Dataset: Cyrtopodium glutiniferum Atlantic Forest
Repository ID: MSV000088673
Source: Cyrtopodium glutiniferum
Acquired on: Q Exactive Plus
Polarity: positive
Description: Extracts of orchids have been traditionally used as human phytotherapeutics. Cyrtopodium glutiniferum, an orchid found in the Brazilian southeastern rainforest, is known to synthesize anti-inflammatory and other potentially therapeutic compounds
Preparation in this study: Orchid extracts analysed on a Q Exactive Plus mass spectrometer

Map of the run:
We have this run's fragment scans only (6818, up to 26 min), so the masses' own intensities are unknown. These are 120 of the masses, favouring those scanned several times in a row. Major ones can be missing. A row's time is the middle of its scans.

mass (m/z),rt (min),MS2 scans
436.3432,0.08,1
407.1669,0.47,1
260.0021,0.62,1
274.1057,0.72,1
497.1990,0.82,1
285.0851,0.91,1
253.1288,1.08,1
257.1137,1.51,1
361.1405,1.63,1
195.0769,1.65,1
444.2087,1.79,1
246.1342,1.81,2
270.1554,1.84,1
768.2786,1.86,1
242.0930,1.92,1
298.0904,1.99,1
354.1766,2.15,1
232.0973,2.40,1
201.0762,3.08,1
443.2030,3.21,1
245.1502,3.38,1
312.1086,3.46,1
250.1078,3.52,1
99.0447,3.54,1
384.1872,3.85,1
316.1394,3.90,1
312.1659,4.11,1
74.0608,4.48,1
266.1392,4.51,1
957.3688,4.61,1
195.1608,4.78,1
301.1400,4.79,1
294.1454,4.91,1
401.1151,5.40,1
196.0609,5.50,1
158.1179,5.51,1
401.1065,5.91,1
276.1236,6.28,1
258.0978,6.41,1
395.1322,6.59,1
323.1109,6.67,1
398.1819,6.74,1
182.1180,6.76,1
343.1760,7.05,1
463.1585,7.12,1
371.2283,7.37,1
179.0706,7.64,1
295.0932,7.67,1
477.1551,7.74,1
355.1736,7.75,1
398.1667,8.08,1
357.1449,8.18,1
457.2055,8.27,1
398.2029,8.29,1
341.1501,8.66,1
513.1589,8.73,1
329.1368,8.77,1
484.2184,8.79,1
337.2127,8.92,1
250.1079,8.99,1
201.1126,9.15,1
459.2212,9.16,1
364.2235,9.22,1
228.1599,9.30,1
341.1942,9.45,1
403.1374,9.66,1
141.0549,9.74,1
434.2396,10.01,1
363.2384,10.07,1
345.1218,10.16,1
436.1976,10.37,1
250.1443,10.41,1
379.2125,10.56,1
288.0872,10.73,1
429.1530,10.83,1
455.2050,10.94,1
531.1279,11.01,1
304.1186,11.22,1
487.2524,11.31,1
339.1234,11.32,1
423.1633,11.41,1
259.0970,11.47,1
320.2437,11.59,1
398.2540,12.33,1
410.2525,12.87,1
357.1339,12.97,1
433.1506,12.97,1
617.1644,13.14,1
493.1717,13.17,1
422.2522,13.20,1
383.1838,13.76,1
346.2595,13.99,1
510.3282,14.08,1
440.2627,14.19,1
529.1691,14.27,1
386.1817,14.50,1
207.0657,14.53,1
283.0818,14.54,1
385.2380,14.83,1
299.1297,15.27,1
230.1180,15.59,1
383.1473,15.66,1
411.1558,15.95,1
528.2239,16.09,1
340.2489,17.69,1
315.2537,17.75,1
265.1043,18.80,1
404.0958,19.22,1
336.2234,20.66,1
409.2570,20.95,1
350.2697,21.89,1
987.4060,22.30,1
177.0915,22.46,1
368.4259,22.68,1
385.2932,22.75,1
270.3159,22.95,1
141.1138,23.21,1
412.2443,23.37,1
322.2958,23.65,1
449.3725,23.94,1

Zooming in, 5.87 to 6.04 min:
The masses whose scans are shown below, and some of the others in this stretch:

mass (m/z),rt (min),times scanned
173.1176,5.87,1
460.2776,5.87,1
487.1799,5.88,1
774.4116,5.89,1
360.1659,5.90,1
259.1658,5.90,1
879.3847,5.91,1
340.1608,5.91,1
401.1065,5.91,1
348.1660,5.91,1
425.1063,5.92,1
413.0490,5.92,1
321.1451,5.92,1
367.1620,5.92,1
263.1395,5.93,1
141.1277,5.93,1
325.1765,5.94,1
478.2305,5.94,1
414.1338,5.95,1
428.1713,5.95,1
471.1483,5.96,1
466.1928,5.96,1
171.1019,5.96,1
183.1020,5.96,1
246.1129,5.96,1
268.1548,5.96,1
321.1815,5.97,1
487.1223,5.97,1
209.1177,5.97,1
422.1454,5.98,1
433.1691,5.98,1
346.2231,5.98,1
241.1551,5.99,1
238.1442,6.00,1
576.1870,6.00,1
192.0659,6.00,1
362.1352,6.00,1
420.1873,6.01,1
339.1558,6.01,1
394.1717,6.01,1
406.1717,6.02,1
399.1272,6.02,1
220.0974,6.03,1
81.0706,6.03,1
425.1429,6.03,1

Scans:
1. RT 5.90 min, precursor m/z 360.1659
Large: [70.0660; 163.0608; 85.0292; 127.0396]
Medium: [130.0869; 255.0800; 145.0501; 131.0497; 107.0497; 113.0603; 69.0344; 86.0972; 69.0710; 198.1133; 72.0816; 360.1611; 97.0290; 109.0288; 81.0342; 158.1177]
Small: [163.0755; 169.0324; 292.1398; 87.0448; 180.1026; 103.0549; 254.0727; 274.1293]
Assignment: The ion is C16H26NO8+. (p = 0.99).
Peak assignments:
- 292.1398 C12H22NO7+ (loss of C4H4O)
- 274.1293 C12H20NO6+ (loss of C4H6O2)
- 198.1133 C10H16NO3+
- 180.1026 C10H14NO2+
- 163.0755 C10H11O2+
- 163.0608 C6H11O5+
- 158.1177 C8H16NO2+
- 145.0501 C6H9O4+
- 131.0497 C9H7O+
- 127.0396 C6H7O3+
- 113.0603 C6H9O2+
- 109.0288 C6H5O2+
- 107.0497 C7H7O+
- 103.0549 C8H7+
- 97.0290 C5H5O2+
- 87.0448 C4H7O2+
- 85.0292 C4H5O2+
- 81.0342 C5H5O+
- 69.0710 C5H9+
- 69.0344 C4H5O+

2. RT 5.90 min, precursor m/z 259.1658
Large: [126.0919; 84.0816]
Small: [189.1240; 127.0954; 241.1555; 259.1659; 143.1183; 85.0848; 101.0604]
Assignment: C12H23N2O4+; most likely C12H22N2O4 as [M+H]+. No structure assigned. (p = 1.00). Class: Carboxylic acids and derivatives.
Peak assignments:
- 259.1659 precursor
- 241.1555 C12H21N2O3+ (loss of H2O)
- 189.1240 C8H17N2O3+ (loss of C4H6O)
- 143.1183 C7H15N2O+
- 126.0919 C7H12NO+
- 84.0816 C5H10N+
Ranked candidates for C12H22N2O4 [M+H]+:
- CCCC(=O)NC(CCCCNC(C)=O)C(=O)O (in silico) (0.20)
- CCCC(=O)NCCCCC(NC(C)=O)C(=O)O (in silico) (0.04)
- other (0.76)

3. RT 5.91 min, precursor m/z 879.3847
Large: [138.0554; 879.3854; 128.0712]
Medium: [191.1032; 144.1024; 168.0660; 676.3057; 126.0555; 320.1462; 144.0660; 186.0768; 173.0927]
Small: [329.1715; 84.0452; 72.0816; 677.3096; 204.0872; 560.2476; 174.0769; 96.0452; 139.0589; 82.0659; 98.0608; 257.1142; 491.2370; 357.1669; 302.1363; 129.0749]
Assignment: C36H59N6O19+; most likely C36H58N6O19 as [M+H]+. No structure assigned. (p = 0.90). Class: Carboxylic acids and derivatives.
Peak assignments:
- 879.3854 precursor
- 560.2476 C24H38N3O12+
- 357.1669 C16H25N2O7+
- 320.1462 C12H22N3O7+
- 257.1142 C11H17N2O5+
- 204.0872 C8H14NO5+
- 191.1032 C7H15N2O4+
- 186.0768 C8H12NO4+
- 174.0769 C7H12NO4+
- 173.0927 C7H13N2O3+
- 168.0660 C8H10NO3+
- 144.1024 C7H14NO2+
- 144.0660 C6H10NO3+
- 138.0554 C7H8NO2+
- 128.0712 C6H10NO2+
- 126.0555 C6H8NO2+
- 98.0608 C5H8NO+
- 96.0452 C5H6NO+
- 84.0452 C4H6NO+
- 82.0659 C5H8N+
- 72.0816 C4H10N+
Ranked candidates for C36H58N6O19 [M+H]+:
- CC(=O)NC1C(OC2C3COC(O3)C(NC(C)=O)C2OC(C)C(=O)NC(C(=O)NC(CCC(=O)NC(CCCC(N)C(=O)O)C(=O)O)C(=O)O)C(C)C)OC(CO)C(O)C1O (in silico) (0.17)
- other (0.83)

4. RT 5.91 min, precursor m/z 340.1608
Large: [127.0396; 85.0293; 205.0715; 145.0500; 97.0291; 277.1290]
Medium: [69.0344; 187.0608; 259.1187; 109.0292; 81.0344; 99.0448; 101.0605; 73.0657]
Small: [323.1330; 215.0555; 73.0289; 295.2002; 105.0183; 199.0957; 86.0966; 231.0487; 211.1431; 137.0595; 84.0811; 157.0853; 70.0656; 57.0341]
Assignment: C13H26NO9+; most likely C13H22O9 as [M+NH4]+. No structure assigned. (p = 0.99).
Peak assignments:
- 277.1290 C12H21O7+ (loss of CH5NO2)
- 259.1187 C12H19O6+
- 205.0715 C8H13O6+
- 187.0608 C8H11O5+
- 145.0500 C6H9O4+
- 137.0595 C8H9O2+
- 127.0396 C6H7O3+
- 109.0292 C6H5O2+
- 105.0183 C3H5O4+
- 101.0605 C5H9O2+
- 99.0448 C5H7O2+
- 97.0291 C5H5O2+
- 85.0293 C4H5O2+
- 81.0344 C5H5O+
- 73.0657 C4H9O+
- 73.0289 C3H5O2+
- 69.0344 C4H5O+
- 57.0341 C3H5O+

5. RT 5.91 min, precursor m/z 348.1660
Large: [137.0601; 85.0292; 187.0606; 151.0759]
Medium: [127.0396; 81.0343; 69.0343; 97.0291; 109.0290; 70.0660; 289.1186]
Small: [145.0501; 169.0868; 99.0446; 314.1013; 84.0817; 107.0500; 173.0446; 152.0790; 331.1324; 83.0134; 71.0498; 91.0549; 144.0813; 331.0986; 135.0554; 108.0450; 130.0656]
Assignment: C15H26NO8+; most likely C15H22O8 as [M+NH4]+. No structure assigned. (p = 0.98). Class: Organooxygen compounds.
Peak assignments:
- 187.0606 C8H11O5+
- 173.0446 C7H9O5+
- 169.0868 C9H13O3+
- 151.0759 C9H11O2+
- 145.0501 C6H9O4+
- 137.0601 C8H9O2+
- 127.0396 C6H7O3+
- 109.0290 C6H5O2+
- 107.0500 C7H7O+
- 99.0446 C5H7O2+
- 97.0291 C5H5O2+
- 91.0549 C7H7+
- 85.0292 C4H5O2+
- 83.0134 C4H3O2+
- 81.0343 C5H5O+
- 71.0498 C4H7O+
- 69.0343 C4H5O+

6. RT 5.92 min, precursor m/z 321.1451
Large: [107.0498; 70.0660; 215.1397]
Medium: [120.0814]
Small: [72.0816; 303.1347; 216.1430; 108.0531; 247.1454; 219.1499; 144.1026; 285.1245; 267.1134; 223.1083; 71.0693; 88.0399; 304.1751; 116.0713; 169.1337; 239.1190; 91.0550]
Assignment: The ion is C16H21N2O5+. (p = 0.99).
Peak assignments:
- 303.1347 C16H19N2O4+ (loss of H2O)
- 285.1245 C16H17N2O3+ (loss of 2 H2O)
- 247.1454 C14H19N2O2+ (loss of C2H2O3)
- 219.1499 C13H19N2O+
- 144.1026 C7H14NO2+
- 120.0814 C8H10N+
- 107.0498 C7H7O+
- 72.0816 C4H10N+
- 70.0660 C4H8N+

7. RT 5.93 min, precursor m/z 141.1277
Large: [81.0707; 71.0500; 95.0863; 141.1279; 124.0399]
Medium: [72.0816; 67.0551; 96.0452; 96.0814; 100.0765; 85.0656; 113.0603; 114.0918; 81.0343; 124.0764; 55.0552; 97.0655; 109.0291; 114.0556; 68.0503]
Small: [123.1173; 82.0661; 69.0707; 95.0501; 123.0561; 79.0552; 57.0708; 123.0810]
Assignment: C9H17O+; most likely C9H16O as [M+H]+. No structure assigned. (p = 0.99).
Peak assignments:
- 141.1279 precursor
- 123.1173 C9H15+ (loss of H2O)
- 97.0655 C6H9O+ (loss of C3H8)
- 95.0863 C7H11+ (loss of C2H6O)
- 85.0656 C5H9O+ (loss of C4H8)
- 81.0707 C6H9+ (loss of C3H8O)
- 79.0552 C6H7+
- 71.0500 C4H7O+ (loss of C5H10)
- 69.0707 C5H9+ (loss of C4H8O)
- 67.0551 C5H7+ (loss of C4H10O)
- 57.0708 C4H9+ (loss of C5H8O)
- 55.0552 C4H7+ (loss of C5H10O)

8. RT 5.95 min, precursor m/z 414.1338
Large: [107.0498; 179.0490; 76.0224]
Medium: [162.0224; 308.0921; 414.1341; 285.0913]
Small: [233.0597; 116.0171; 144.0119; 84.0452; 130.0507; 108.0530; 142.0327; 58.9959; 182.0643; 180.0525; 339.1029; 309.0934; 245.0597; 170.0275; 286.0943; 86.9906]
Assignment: [M+H]+ of S-(4-Hydroxybenzyl)glutathione (C17H23N3O7S); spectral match. NC(CCC(=O)NC(CSCc1ccc(O)cc1)C(=O)NCC(=O)O)C(=O)O Alternative with the same formula: C=CC=CC=CC(=O)NC(CCC(=O)NC(CS)C(=O)NCC(=O)O)C(=O)O.
Peak assignments:
- 414.1341 precursor
- 339.1029 C15H19N2O5S+ (loss of C2H5NO2)
- 308.0921 C10H18N3O6S+
- 285.0913 C12H17N2O4S+
- 245.0597 C9H13N2O4S+
- 182.0643 C9H12NOS+
- 179.0490 C5H11N2O3S+
- 170.0275 C7H8NO2S+
- 162.0224 C5H8NO3S+
- 144.0119 C5H6NO2S+
- 142.0327 C6H8NOS+
- 130.0507 C5H8NO3+
- 116.0171 C4H6NOS+
- 107.0498 C7H7O+
- 86.9906 C3H3OS+
- 84.0452 C4H6NO+
- 76.0224 C2H6NS+
- 58.9959 C2H3S+

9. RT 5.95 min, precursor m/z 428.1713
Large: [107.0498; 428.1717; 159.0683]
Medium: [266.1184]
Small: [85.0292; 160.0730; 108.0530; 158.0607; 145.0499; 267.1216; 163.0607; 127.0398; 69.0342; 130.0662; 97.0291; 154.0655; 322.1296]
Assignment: C23H26NO7+; most likely C23H25NO7 as [M+H]+. No structure assigned. (p = 0.75).
Peak assignments:
- 428.1717 precursor
- 266.1184 C17H16NO2+
- 163.0607 C6H11O5+
- 159.0683 C10H9NO+•
- 158.0607 C10H8NO+
- 145.0499 C6H9O4+
- 107.0498 C7H7O+
- 85.0292 C4H5O2+

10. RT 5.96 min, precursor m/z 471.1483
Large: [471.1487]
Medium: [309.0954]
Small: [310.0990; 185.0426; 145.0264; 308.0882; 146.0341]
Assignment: C19H28NaO12+; most likely C19H28O12 as [M+Na]+. No structure assigned. (p = 1.00). Class: Organooxygen compounds.
Peak assignments:
- 471.1487 precursor
- 309.0954 C13H18NaO7+
- 185.0426 C6H10NaO5+
- 145.0264 C7H6NaO2+

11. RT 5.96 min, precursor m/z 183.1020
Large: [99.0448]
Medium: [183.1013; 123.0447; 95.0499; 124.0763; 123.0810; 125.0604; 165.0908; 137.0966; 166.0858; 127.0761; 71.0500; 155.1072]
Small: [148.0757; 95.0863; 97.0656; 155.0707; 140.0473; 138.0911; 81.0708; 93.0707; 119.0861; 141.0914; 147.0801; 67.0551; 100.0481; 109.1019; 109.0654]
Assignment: C10H15O3+; most likely C10H14O3 as [M+H]+. No structure assigned. (p = 0.81).
Peak assignments:
- 183.1013 precursor
- 155.1072 C9H15O2+ (loss of CO)
- 155.0707 C8H11O3+ (loss of C2H4)
- 141.0914 C8H13O2+ (loss of C2H2O)
- 140.0473 C7H8O3+•
- 137.0966 C9H13O+ (loss of CH2O2)
- 127.0761 C7H11O2+ (loss of C3H4O)
- 125.0604 C7H9O2+ (loss of C3H6O)
- 123.0810 C8H11O+ (loss of C2H4O2)
- 123.0447 C7H7O2+ (loss of C3H8O)
- 119.0861 C9H11+ (loss of CH2O2 + H2O)
- 109.1019 C8H13+ (loss of C2H2O3)
- 109.0654 C7H9O+ (loss of C3H6O2)
- 99.0448 C5H7O2+ (loss of C5H8O)
- 97.0656 C6H9O+ (loss of C4H6O2)
- 95.0863 C7H11+ (loss of C3H4O3)
- 95.0499 C6H7O+ (loss of C4H8O2)
- 93.0707 C7H9+ (loss of C3H6O3)
- 81.0708 C6H9+
- 71.0500 C4H7O+
- 67.0551 C5H7+

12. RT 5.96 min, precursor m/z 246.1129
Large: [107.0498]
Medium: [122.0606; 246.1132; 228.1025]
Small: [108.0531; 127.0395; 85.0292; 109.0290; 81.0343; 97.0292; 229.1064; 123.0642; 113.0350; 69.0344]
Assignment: The ion is C14H16NO3+. (p = 1.00).
Peak assignments:
- 246.1132 precursor
- 228.1025 C14H14NO2+ (loss of H2O)
- 127.0395 C6H7O3+
- 122.0606 C7H8NO+
- 109.0290 C6H5O2+
- 107.0498 C7H7O+
- 97.0292 C5H5O2+
- 85.0292 C4H5O2+
- 81.0343 C5H5O+

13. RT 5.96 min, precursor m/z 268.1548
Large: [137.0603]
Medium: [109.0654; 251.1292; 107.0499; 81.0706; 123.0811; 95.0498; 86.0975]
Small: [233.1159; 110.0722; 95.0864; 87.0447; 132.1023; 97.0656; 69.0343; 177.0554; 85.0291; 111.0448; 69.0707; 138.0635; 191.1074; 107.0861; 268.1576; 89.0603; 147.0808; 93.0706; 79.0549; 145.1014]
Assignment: The ion is C14H22NO4+. (p = 1.00).
Peak assignments:
- 268.1576 precursor
- 251.1292 C14H19O4+ (loss of NH3)
- 191.1074 C12H15O2+ (loss of C2H7NO2)
- 147.0808 C10H11O+
- 145.1014 C11H13+
- 137.0603 C8H9O2+
- 123.0811 C8H11O+
- 111.0448 C6H7O2+
- 109.0654 C7H9O+
- 107.0861 C8H11+
- 107.0499 C7H7O+
- 97.0656 C6H9O+
- 95.0864 C7H11+
- 95.0498 C6H7O+
- 93.0706 C7H9+
- 87.0447 C4H7O2+
- 85.0291 C4H5O2+
- 81.0706 C6H9+
- 79.0549 C6H7+
- 69.0707 C5H9+
- 69.0343 C4H5O+

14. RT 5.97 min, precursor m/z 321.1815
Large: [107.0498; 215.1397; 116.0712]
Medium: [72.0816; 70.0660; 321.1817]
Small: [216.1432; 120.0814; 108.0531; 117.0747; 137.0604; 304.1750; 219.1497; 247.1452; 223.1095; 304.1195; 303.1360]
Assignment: C17H25N2O4+; most likely C17H24N2O4 as [M+H]+. No structure assigned. (p = 0.97). Class: Carboxylic acids and derivatives.
Peak assignments:
- 321.1817 precursor
- 215.1397 C10H19N2O3+
- 120.0814 C8H10N+
- 116.0712 C5H10NO2+
- 107.0498 C7H7O+
- 72.0816 C4H10N+
- 70.0660 C4H8N+
Ranked candidates for C17H24N2O4 [M+H]+:
- CC(C)C(NCc1ccccc1O)C(=O)N1CCCC1C(=O)O (in silico) (0.13)
- other (0.87)

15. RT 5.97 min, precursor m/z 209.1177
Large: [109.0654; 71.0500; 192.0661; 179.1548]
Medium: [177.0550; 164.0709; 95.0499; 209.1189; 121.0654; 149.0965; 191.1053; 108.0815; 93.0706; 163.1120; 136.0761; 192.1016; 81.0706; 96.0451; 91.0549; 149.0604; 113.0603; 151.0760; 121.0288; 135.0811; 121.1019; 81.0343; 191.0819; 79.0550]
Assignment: The ion is C12H17O3+. (p = 1.00).
Peak assignments:
- 209.1189 precursor
- 163.1120 C11H15O+ (loss of CH2O2)
- 151.0760 C9H11O2+ (loss of C3H6O)
- 149.0965 C10H13O+ (loss of C2H4O2)
- 149.0604 C9H9O2+ (loss of C3H8O)
- 135.0811 C9H11O+ (loss of C3H6O2)
- 121.1019 C9H13+ (loss of C3H4O3)
- 121.0654 C8H9O+ (loss of C4H8O2)
- 121.0288 C7H5O2+ (loss of C5H12O)
- 113.0603 C6H9O2+ (loss of C6H8O)
- 109.0654 C7H9O+
- 95.0499 C6H7O+
- 93.0706 C7H9+
- 91.0549 C7H7+
- 81.0706 C6H9+
- 81.0343 C5H5O+
- 79.0550 C6H7+
- 71.0500 C4H7O+

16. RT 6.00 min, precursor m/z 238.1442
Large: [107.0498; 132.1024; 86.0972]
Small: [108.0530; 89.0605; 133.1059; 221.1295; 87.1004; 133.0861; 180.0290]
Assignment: C13H20NO3+; most likely C13H19NO3 as [M+H]+. No structure assigned. (p = 0.99). Class: Carboxylic acids and derivatives.
Peak assignments:
- 132.1024 C6H14NO2+
- 107.0498 C7H7O+
- 86.0972 C5H12N+

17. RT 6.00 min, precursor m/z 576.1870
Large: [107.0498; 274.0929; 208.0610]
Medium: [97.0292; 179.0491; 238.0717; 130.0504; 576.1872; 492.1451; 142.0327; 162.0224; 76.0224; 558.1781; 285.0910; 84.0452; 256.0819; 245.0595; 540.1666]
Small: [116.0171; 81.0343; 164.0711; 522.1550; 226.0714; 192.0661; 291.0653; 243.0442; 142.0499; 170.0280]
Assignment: C23H34N3O12S+; most likely C23H33N3O12S as [M+H]+. No structure assigned. (p = 0.98). Class: Carboxylic acids and derivatives.
Peak assignments:
- 576.1872 precursor
- 558.1781 C23H32N3O11S+ (loss of H2O)
- 540.1666 C23H30N3O10S+ (loss of 2 H2O)
- 492.1451 C22H26N3O8S+
- 274.0929 C11H16NO7+
- 243.0442 C9H11N2O4S+
- 238.0717 C11H12NO5+
- 226.0714 C10H12NO5+
- 208.0610 C10H10NO4+
- 192.0661 C10H10NO3+
- 179.0491 C5H11N2O3S+
- 170.0280 C7H8NO2S+
- 164.0711 C9H10NO2+
- 162.0224 C5H8NO3S+
- 142.0499 C6H8NO3+
- 142.0327 C6H8NOS+
- 130.0504 C5H8NO3+
- 116.0171 C4H6NOS+
- 107.0498 C7H7O+
- 97.0292 C5H5O2+
- 84.0452 C4H6NO+
- 81.0343 C5H5O+
- 76.0224 C2H6NS+

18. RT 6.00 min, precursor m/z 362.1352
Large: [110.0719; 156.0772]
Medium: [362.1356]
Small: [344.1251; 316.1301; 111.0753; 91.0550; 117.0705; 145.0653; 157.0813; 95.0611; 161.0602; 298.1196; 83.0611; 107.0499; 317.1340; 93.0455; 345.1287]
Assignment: C17H20N3O6+; most likely C17H19N3O6 as [M+H]+. No structure assigned. (p = 1.00). Class: Carboxylic acids and derivatives.
Peak assignments:
- 362.1356 precursor
- 344.1251 C17H18N3O5+ (loss of H2O)
- 316.1301 C16H18N3O4+ (loss of CH2O2)
- 156.0772 C6H10N3O2+
- 145.0653 C10H9O+
- 117.0705 C9H9+
- 110.0719 C5H8N3+
- 95.0611 C5H7N2+
- 91.0550 C7H7+
Ranked candidates for C17H19N3O6 [M+H]+:
- O=C(CC(O)(Cc1ccccc1)C(=O)O)NC(Cc1cnc[nH]1)C(=O)O (in silico) (0.15)
- other (0.85)

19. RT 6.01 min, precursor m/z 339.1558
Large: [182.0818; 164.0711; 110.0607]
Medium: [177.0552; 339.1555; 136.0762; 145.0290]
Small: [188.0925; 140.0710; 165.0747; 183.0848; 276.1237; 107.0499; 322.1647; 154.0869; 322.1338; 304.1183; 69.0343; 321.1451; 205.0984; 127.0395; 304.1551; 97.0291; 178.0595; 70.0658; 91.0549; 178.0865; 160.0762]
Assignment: C16H23N2O6+; most likely C16H19NO6 as [M+NH4]+. No structure assigned. (p = 0.83).
Peak assignments:
- 339.1555 precursor
- 276.1237 C15H18NO4+ (loss of CH5NO2)
- 205.0984 C11H13N2O2+
- 188.0925 C8H14NO4+
- 182.0818 C9H12NO3+
- 177.0552 C10H9O3+
- 164.0711 C9H10NO2+
- 154.0869 C8H12NO2+
- 145.0290 C9H5O2+
- 140.0710 C7H10NO2+
- 136.0762 C8H10NO+
- 127.0395 C6H7O3+
- 110.0607 C6H8NO+
- 107.0499 C7H7O+
- 97.0291 C5H5O2+
- 91.0549 C7H7+
- 70.0658 C4H8N+
- 69.0343 C4H5O+

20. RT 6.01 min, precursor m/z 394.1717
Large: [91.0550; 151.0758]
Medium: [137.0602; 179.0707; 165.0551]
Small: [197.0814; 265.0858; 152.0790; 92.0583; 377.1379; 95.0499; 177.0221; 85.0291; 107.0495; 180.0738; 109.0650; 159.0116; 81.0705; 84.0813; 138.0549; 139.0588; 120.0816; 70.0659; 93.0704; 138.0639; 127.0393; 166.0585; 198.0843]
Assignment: C16H28NO10+; most likely C16H24O10 as [M+NH4]+. No structure assigned. (p = 0.93).
Peak assignments:
- 197.0814 C10H13O4+
- 179.0707 C10H11O3+
- 165.0551 C9H9O3+
- 151.0758 C9H11O2+
- 137.0602 C8H9O2+
- 109.0650 C7H9O+
- 107.0495 C7H7O+
- 95.0499 C6H7O+
- 91.0550 C7H7+
- 85.0291 C4H5O2+

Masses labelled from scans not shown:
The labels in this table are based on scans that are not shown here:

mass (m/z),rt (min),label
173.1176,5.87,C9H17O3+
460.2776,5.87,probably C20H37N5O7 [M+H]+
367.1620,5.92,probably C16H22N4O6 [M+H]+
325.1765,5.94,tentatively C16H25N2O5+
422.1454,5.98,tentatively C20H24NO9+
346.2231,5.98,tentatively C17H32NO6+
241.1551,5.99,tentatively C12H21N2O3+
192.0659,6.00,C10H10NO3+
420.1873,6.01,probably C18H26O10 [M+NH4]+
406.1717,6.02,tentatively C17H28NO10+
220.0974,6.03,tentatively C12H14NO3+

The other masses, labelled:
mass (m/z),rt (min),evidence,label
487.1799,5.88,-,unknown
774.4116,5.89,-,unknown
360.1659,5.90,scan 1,C16H26NO8+
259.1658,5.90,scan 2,probably C12H22N2O4 [M+H]+
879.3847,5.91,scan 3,probably C36H58N6O19 [M+H]+
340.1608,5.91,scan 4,probably C13H22O9 [M+NH4]+
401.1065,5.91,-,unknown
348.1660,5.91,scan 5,probably C15H22O8 [M+NH4]+
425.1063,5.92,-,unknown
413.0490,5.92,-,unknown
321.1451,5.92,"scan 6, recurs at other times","C16H21N2O5+ (perhaps background, or a peak's tail)"
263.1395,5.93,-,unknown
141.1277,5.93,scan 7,probably C9H16O [M+H]+
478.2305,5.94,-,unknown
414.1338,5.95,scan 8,"putatively S-(4-Hydroxybenzyl)glutathione or an isomer, C17H23N3O7S [M+H]+"
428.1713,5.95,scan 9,probably C23H25NO7 [M+H]+
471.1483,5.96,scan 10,probably C19H28O12 [M+Na]+
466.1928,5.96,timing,probably [M+NH4]+ of the molecule that gives 471.1483 (C19H28O12)
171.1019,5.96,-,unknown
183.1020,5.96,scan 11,probably C10H14O3 [M+H]+
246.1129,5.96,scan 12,C14H16NO3+
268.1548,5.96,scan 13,C14H22NO4+
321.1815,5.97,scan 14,probably C17H24N2O4 [M+H]+
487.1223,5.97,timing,probably [M+K]+ of the molecule that gives 471.1483 (C19H28O12)
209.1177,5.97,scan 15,C12H17O3+
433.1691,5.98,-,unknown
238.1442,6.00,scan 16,probably C13H19NO3 [M+H]+
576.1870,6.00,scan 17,probably C23H33N3O12S [M+H]+
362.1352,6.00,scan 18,probably C17H19N3O6 [M+H]+
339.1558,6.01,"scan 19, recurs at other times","probably C16H19NO6 [M+NH4]+ (perhaps background, or a peak's tail)"
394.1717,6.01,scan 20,probably C16H24O10 [M+NH4]+
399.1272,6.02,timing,probably [M+Na]+ of the molecule that gives 394.1717 (C16H24O10)
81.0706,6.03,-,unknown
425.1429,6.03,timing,probably [M+Na]+ of the molecule that gives 420.1873 (C18H26O10)

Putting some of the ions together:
- At 5.96 min, 3 masses probably come from one molecule, C19H28O12: 471.1483 [M+Na]+, 466.1928 [M+NH4]+ and 487.1223 [M+K]+.
- At 6.01 min, 2 masses probably come from one molecule, C18H26O10: 420.1873 [M+NH4]+ and 425.1429 [M+Na]+.
- At 6.01 min, 2 masses probably come from one molecule, C16H24O10: 394.1717 [M+NH4]+ and 399.1272 [M+Na]+.